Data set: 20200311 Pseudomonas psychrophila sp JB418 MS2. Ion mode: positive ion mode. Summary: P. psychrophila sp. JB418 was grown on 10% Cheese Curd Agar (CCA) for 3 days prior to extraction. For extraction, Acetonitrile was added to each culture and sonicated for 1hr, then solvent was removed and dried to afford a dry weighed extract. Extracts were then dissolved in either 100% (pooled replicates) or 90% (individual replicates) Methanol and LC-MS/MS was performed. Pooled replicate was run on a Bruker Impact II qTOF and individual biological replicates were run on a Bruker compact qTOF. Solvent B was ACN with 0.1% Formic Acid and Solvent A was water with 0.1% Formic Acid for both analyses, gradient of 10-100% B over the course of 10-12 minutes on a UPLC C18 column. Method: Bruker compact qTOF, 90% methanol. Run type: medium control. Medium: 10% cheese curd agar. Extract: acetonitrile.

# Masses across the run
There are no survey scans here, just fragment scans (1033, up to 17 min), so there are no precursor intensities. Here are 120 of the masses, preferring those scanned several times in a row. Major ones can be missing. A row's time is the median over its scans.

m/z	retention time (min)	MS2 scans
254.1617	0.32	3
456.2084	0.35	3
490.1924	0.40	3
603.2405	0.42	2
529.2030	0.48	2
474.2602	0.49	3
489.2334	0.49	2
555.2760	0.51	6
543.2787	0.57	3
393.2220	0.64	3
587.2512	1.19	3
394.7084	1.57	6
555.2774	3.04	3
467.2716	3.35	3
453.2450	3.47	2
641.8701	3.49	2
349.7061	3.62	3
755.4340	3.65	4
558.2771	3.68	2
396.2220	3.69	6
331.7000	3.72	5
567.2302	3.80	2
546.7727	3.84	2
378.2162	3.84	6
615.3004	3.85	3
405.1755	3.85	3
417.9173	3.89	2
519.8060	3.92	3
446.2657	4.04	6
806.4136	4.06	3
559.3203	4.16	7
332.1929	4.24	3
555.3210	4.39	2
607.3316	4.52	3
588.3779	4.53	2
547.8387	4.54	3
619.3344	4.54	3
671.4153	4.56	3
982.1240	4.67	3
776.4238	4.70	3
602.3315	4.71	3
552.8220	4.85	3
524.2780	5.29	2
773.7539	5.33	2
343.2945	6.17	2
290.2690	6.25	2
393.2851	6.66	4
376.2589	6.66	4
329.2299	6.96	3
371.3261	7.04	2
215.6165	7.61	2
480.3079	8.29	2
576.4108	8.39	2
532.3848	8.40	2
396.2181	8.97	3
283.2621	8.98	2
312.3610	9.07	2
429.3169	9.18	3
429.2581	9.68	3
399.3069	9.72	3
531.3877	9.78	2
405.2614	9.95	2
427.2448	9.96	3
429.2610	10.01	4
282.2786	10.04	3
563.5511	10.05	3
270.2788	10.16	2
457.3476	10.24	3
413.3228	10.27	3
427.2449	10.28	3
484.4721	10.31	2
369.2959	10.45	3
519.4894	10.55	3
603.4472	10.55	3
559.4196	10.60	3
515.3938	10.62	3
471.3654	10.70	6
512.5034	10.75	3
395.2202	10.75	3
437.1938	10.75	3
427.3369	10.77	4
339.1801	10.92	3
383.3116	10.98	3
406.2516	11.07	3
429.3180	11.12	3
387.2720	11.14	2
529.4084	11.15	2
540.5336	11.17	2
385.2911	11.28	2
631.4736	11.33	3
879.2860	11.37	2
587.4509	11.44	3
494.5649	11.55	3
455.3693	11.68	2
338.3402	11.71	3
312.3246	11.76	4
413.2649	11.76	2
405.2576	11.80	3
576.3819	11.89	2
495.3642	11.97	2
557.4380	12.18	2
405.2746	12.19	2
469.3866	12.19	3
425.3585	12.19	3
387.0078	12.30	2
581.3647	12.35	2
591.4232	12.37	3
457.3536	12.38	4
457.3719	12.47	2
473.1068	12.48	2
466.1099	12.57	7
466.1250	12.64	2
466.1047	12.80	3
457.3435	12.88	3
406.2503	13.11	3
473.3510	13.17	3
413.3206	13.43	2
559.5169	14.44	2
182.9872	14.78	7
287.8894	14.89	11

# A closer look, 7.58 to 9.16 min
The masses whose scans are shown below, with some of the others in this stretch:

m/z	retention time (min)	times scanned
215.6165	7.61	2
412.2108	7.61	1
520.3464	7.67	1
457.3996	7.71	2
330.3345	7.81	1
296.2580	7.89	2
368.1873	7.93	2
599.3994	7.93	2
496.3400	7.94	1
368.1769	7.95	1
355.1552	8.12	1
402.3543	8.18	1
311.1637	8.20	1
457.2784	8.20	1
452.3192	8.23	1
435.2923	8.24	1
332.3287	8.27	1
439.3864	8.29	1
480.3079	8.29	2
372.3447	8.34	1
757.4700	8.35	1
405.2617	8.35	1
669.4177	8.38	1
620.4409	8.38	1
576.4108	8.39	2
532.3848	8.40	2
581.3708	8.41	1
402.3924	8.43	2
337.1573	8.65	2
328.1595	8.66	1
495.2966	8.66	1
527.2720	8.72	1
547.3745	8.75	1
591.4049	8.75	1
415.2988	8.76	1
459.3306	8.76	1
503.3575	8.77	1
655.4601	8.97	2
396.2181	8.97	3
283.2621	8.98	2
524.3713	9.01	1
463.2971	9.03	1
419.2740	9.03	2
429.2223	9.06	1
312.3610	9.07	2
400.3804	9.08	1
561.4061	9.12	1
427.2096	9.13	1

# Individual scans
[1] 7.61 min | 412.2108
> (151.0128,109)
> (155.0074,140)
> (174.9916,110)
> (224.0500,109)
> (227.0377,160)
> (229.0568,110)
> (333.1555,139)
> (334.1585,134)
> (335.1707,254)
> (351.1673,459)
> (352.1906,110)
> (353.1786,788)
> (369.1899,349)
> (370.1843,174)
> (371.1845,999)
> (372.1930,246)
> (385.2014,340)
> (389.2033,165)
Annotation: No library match. No formula scored well. Neutral losses: HCN to 385.2014, C2H4O2 to 352.1906.

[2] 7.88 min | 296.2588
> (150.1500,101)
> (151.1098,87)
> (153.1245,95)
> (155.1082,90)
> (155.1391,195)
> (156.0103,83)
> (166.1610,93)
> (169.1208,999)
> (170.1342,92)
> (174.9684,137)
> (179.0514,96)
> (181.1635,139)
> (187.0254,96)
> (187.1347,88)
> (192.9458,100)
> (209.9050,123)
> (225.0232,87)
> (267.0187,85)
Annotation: Ion formula probably C18H34NO2+.

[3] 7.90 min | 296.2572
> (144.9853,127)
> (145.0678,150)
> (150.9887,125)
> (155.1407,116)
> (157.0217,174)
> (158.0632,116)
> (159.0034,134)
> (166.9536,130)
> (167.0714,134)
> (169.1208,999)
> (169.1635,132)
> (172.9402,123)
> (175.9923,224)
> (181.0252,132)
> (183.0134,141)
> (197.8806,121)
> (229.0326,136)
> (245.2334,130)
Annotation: Ion formula probably C18H34NO2+. This scan alone may not settle the call. Some main peaks are unassigned, so the spectrum may be mixed.

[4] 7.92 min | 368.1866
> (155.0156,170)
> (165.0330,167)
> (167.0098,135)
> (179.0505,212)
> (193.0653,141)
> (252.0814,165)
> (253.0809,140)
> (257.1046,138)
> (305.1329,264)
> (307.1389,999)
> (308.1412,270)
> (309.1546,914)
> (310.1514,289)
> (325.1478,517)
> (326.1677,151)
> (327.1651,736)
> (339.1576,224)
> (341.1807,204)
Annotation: Ion formula probably C22H26NO4+. This scan alone may not settle the call. Some main peaks are unassigned, so the spectrum may be mixed.

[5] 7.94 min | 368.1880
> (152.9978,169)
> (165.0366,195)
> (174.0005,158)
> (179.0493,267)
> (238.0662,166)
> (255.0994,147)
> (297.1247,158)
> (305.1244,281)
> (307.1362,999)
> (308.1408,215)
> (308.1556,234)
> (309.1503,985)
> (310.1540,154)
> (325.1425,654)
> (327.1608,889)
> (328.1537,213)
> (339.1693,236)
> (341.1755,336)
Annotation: Ion formula probably C22H26NO4+. This scan alone may not settle the call.

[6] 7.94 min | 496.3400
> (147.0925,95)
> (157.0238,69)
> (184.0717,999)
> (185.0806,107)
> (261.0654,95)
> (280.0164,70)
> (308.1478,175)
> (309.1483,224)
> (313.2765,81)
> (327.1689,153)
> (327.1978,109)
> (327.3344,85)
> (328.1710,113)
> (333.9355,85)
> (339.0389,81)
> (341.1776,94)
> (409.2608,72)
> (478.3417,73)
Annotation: Ion formula probably C24H51NO7P+. Class: Glycerophospholipids.

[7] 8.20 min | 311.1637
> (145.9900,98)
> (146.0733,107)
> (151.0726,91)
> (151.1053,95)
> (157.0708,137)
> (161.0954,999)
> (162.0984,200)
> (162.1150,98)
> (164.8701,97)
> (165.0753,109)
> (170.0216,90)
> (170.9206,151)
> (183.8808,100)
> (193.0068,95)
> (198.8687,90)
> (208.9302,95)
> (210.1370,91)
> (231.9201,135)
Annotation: Likely formula C20H22O3 ([M+H]+, ion C20H23O3+).

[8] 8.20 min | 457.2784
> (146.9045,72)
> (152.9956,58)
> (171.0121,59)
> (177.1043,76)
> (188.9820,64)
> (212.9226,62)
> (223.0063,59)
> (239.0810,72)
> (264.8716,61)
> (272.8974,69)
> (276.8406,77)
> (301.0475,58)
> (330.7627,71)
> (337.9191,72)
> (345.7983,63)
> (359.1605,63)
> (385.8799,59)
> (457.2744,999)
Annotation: Ion formula probably C22H42NaO8+. This ion alone may not settle the call.

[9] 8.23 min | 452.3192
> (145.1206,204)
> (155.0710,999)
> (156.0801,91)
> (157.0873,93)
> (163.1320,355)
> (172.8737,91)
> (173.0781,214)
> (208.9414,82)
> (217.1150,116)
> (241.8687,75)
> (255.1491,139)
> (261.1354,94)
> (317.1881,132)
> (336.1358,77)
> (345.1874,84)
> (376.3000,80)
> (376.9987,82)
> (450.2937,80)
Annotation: Ion formula probably C22H46NO8+. This scan alone may not settle the call.
Possible structures for C22H42O8 [M+NH4]+ (probability): CCCCCCCCCCCC(=O)OCC(O)C1OCC(OCCO)C1OCCO 19% | Bis[2-(2-butoxyethoxy)ethyl] hexandioate, CCCCOCCOCCOC(=O)CCCCC(=O)OCCOCCOCCCC 14% | other 67%

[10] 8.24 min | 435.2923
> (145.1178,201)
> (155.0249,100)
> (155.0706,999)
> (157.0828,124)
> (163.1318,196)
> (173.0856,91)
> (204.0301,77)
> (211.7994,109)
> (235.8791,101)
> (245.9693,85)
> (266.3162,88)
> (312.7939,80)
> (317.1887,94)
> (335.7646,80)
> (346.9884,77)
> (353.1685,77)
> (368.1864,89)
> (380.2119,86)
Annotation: Ion formula probably C22H43O8+. This scan alone may not settle the call.
Possible structures for C22H42O8 [M+H]+ (probability): Bis[2-(2-butoxyethoxy)ethyl] hexandioate, CCCCOCCOCCOC(=O)CCCCC(=O)OCCOCCOCCCC 13% | CCCCCCCCCCCC(=O)OCC(O)C1OCC(OCCO)C1OCCO 10% | other 77%

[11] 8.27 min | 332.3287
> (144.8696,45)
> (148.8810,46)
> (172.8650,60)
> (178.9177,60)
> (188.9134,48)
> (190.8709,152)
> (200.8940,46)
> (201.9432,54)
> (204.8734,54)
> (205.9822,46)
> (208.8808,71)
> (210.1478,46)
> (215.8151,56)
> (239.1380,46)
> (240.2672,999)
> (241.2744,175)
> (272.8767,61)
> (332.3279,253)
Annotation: [M]+ of C23H42N; a weak lead is Benzyl-dimethyl-tetradecylammonium, CCCCCCCCCCCCCC[N+](C)(C)Cc1ccccc1 or something close to it. Class: Benzene and substituted derivatives. This scan alone may not settle the call.

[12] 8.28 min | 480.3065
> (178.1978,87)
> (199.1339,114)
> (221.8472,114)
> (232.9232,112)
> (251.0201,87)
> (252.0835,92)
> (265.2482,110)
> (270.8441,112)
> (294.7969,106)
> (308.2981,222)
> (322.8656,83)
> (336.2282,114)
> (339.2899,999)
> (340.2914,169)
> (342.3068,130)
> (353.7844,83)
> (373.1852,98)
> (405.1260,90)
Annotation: [M+H]+ of LPE 18:1, C23H46NO7P (rule-based lipid annotation).

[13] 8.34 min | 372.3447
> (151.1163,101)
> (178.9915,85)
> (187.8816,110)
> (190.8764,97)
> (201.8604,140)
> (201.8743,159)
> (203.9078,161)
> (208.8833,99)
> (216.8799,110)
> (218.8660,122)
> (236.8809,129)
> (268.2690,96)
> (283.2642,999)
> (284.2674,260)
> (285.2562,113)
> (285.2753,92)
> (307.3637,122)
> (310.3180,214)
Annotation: Ion formula probably C22H46NO3+. This scan alone may not settle the call. Some main peaks are unassigned, so the spectrum may be mixed.

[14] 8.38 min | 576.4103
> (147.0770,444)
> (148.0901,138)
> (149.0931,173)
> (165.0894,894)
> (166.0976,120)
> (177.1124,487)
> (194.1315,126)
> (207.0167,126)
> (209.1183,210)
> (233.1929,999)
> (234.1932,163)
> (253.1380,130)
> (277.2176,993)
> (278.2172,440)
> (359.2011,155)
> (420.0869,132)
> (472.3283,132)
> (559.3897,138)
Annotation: Ion formula probably C30H58NO9+.

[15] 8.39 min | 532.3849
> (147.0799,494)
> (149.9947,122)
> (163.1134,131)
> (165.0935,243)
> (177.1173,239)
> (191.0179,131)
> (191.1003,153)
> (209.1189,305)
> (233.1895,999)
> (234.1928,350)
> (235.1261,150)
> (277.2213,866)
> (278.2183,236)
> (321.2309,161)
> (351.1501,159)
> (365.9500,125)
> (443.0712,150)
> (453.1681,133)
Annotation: Ion formula probably C28H54NO8+. Some main peaks are unassigned, so the spectrum may be mixed.

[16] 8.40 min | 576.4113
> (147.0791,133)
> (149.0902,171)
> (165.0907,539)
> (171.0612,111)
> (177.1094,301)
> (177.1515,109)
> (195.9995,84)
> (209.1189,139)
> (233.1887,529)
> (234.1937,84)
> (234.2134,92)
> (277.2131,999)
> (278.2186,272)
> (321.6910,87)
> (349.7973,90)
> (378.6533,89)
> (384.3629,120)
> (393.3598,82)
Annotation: Ion formula probably C30H58NO9+.

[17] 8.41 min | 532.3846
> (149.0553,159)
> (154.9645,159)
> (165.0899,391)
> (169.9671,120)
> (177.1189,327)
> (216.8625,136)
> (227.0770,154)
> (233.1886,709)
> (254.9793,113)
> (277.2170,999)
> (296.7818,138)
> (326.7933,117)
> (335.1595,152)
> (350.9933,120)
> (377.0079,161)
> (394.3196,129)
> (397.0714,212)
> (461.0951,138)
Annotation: Ion formula probably C28H54NO8+. Some main peaks are unassigned, so the spectrum may be mixed.

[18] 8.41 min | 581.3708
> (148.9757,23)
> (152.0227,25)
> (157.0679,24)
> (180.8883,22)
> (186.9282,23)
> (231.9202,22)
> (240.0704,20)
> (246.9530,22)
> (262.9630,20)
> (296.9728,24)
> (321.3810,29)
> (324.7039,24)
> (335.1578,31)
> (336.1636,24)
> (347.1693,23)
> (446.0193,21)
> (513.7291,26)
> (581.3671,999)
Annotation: Ion formula probably C30H54NaO9+. This ion alone may not settle the call.

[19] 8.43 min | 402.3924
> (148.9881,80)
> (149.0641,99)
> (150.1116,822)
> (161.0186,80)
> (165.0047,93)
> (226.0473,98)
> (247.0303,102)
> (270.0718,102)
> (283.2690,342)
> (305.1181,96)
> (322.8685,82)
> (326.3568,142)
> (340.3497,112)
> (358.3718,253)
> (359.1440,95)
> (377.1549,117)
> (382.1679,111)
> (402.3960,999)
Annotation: Ion formula probably C24H52NO3+. This scan alone may not settle the call.

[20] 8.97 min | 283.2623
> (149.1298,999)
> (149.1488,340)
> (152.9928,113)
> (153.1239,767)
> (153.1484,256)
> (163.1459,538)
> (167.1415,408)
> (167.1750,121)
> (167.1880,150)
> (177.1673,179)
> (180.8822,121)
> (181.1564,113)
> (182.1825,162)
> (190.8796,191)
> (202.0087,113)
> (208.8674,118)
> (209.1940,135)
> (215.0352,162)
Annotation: Ion formula probably C18H35O2+. This scan alone may not settle the call. Some main peaks are unassigned, so the spectrum may be mixed.

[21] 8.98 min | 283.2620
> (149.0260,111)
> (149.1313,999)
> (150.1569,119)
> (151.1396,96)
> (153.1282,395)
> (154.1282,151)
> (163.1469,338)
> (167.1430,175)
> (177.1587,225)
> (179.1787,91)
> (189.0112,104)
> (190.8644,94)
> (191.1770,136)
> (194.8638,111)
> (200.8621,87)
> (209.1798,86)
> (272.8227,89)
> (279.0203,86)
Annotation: Ion formula probably C18H35O2+. Class: Fatty Acyls.

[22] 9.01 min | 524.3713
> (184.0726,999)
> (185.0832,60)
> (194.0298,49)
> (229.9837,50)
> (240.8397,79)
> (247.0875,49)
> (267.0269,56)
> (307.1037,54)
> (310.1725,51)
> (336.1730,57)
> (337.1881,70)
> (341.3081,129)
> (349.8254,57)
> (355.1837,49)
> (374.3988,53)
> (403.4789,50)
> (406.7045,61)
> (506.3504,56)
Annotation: Composition C26H55NO7P+; not identified further. Class: Glycerophospholipids.

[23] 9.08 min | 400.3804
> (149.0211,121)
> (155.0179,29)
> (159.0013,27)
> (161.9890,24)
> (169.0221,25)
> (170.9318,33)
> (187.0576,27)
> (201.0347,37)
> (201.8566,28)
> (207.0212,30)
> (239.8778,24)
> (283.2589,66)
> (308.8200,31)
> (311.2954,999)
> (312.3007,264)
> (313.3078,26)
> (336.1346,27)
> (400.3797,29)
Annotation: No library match. Formula candidates: C24H50NO3+, score 0.45.

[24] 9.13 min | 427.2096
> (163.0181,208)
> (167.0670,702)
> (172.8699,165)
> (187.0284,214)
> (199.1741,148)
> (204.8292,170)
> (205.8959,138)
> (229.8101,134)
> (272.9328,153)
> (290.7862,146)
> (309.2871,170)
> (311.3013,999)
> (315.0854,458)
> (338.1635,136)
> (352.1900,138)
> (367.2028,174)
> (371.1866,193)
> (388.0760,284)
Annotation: Ion formula probably C23H32NaO6+. Some main peaks are unassigned, so the spectrum may be mixed.

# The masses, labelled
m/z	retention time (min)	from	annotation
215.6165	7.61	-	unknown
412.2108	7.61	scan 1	unknown
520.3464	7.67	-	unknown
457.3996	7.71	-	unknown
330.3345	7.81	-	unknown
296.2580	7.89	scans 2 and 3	tentatively C18H34NO2+
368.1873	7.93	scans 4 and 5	tentatively C22H26NO4+ (the spectrum may be mixed)
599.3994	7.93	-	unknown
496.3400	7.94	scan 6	tentatively C24H51NO7P+
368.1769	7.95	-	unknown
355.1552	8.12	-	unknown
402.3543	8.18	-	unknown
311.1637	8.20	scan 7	probably C20H22O3 [M+H]+
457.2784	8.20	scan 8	tentatively C22H42NaO8+
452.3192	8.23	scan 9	tentatively C22H46NO8+
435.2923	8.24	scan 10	tentatively C22H43O8+
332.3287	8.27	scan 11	tentatively Benzyl-dimethyl-tetradecylammonium or an isomer, C23H42N [M]+, usually a lab contaminant
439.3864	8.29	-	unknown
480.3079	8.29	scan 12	LPE 18:1, C23H46NO7P [M+H]+
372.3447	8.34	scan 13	tentatively C22H46NO3+ (the spectrum may be mixed)
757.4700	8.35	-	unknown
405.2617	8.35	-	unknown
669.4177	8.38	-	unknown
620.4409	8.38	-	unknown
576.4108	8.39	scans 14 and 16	tentatively C30H58NO9+
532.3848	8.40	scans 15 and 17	tentatively C28H54NO8+ (the spectrum may be mixed)
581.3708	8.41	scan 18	tentatively C30H54NaO9+
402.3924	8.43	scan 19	tentatively C24H52NO3+
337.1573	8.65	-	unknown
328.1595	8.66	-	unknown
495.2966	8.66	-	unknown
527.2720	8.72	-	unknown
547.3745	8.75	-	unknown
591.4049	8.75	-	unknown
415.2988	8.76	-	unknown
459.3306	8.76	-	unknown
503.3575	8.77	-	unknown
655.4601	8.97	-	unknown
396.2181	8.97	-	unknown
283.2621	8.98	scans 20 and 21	tentatively C18H35O2+ (the spectrum may be mixed)
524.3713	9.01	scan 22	C26H55NO7P+
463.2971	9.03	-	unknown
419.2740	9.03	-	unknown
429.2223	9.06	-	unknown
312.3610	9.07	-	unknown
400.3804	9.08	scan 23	unknown
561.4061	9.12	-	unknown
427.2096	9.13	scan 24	tentatively C23H32NaO6+ (the spectrum may be mixed)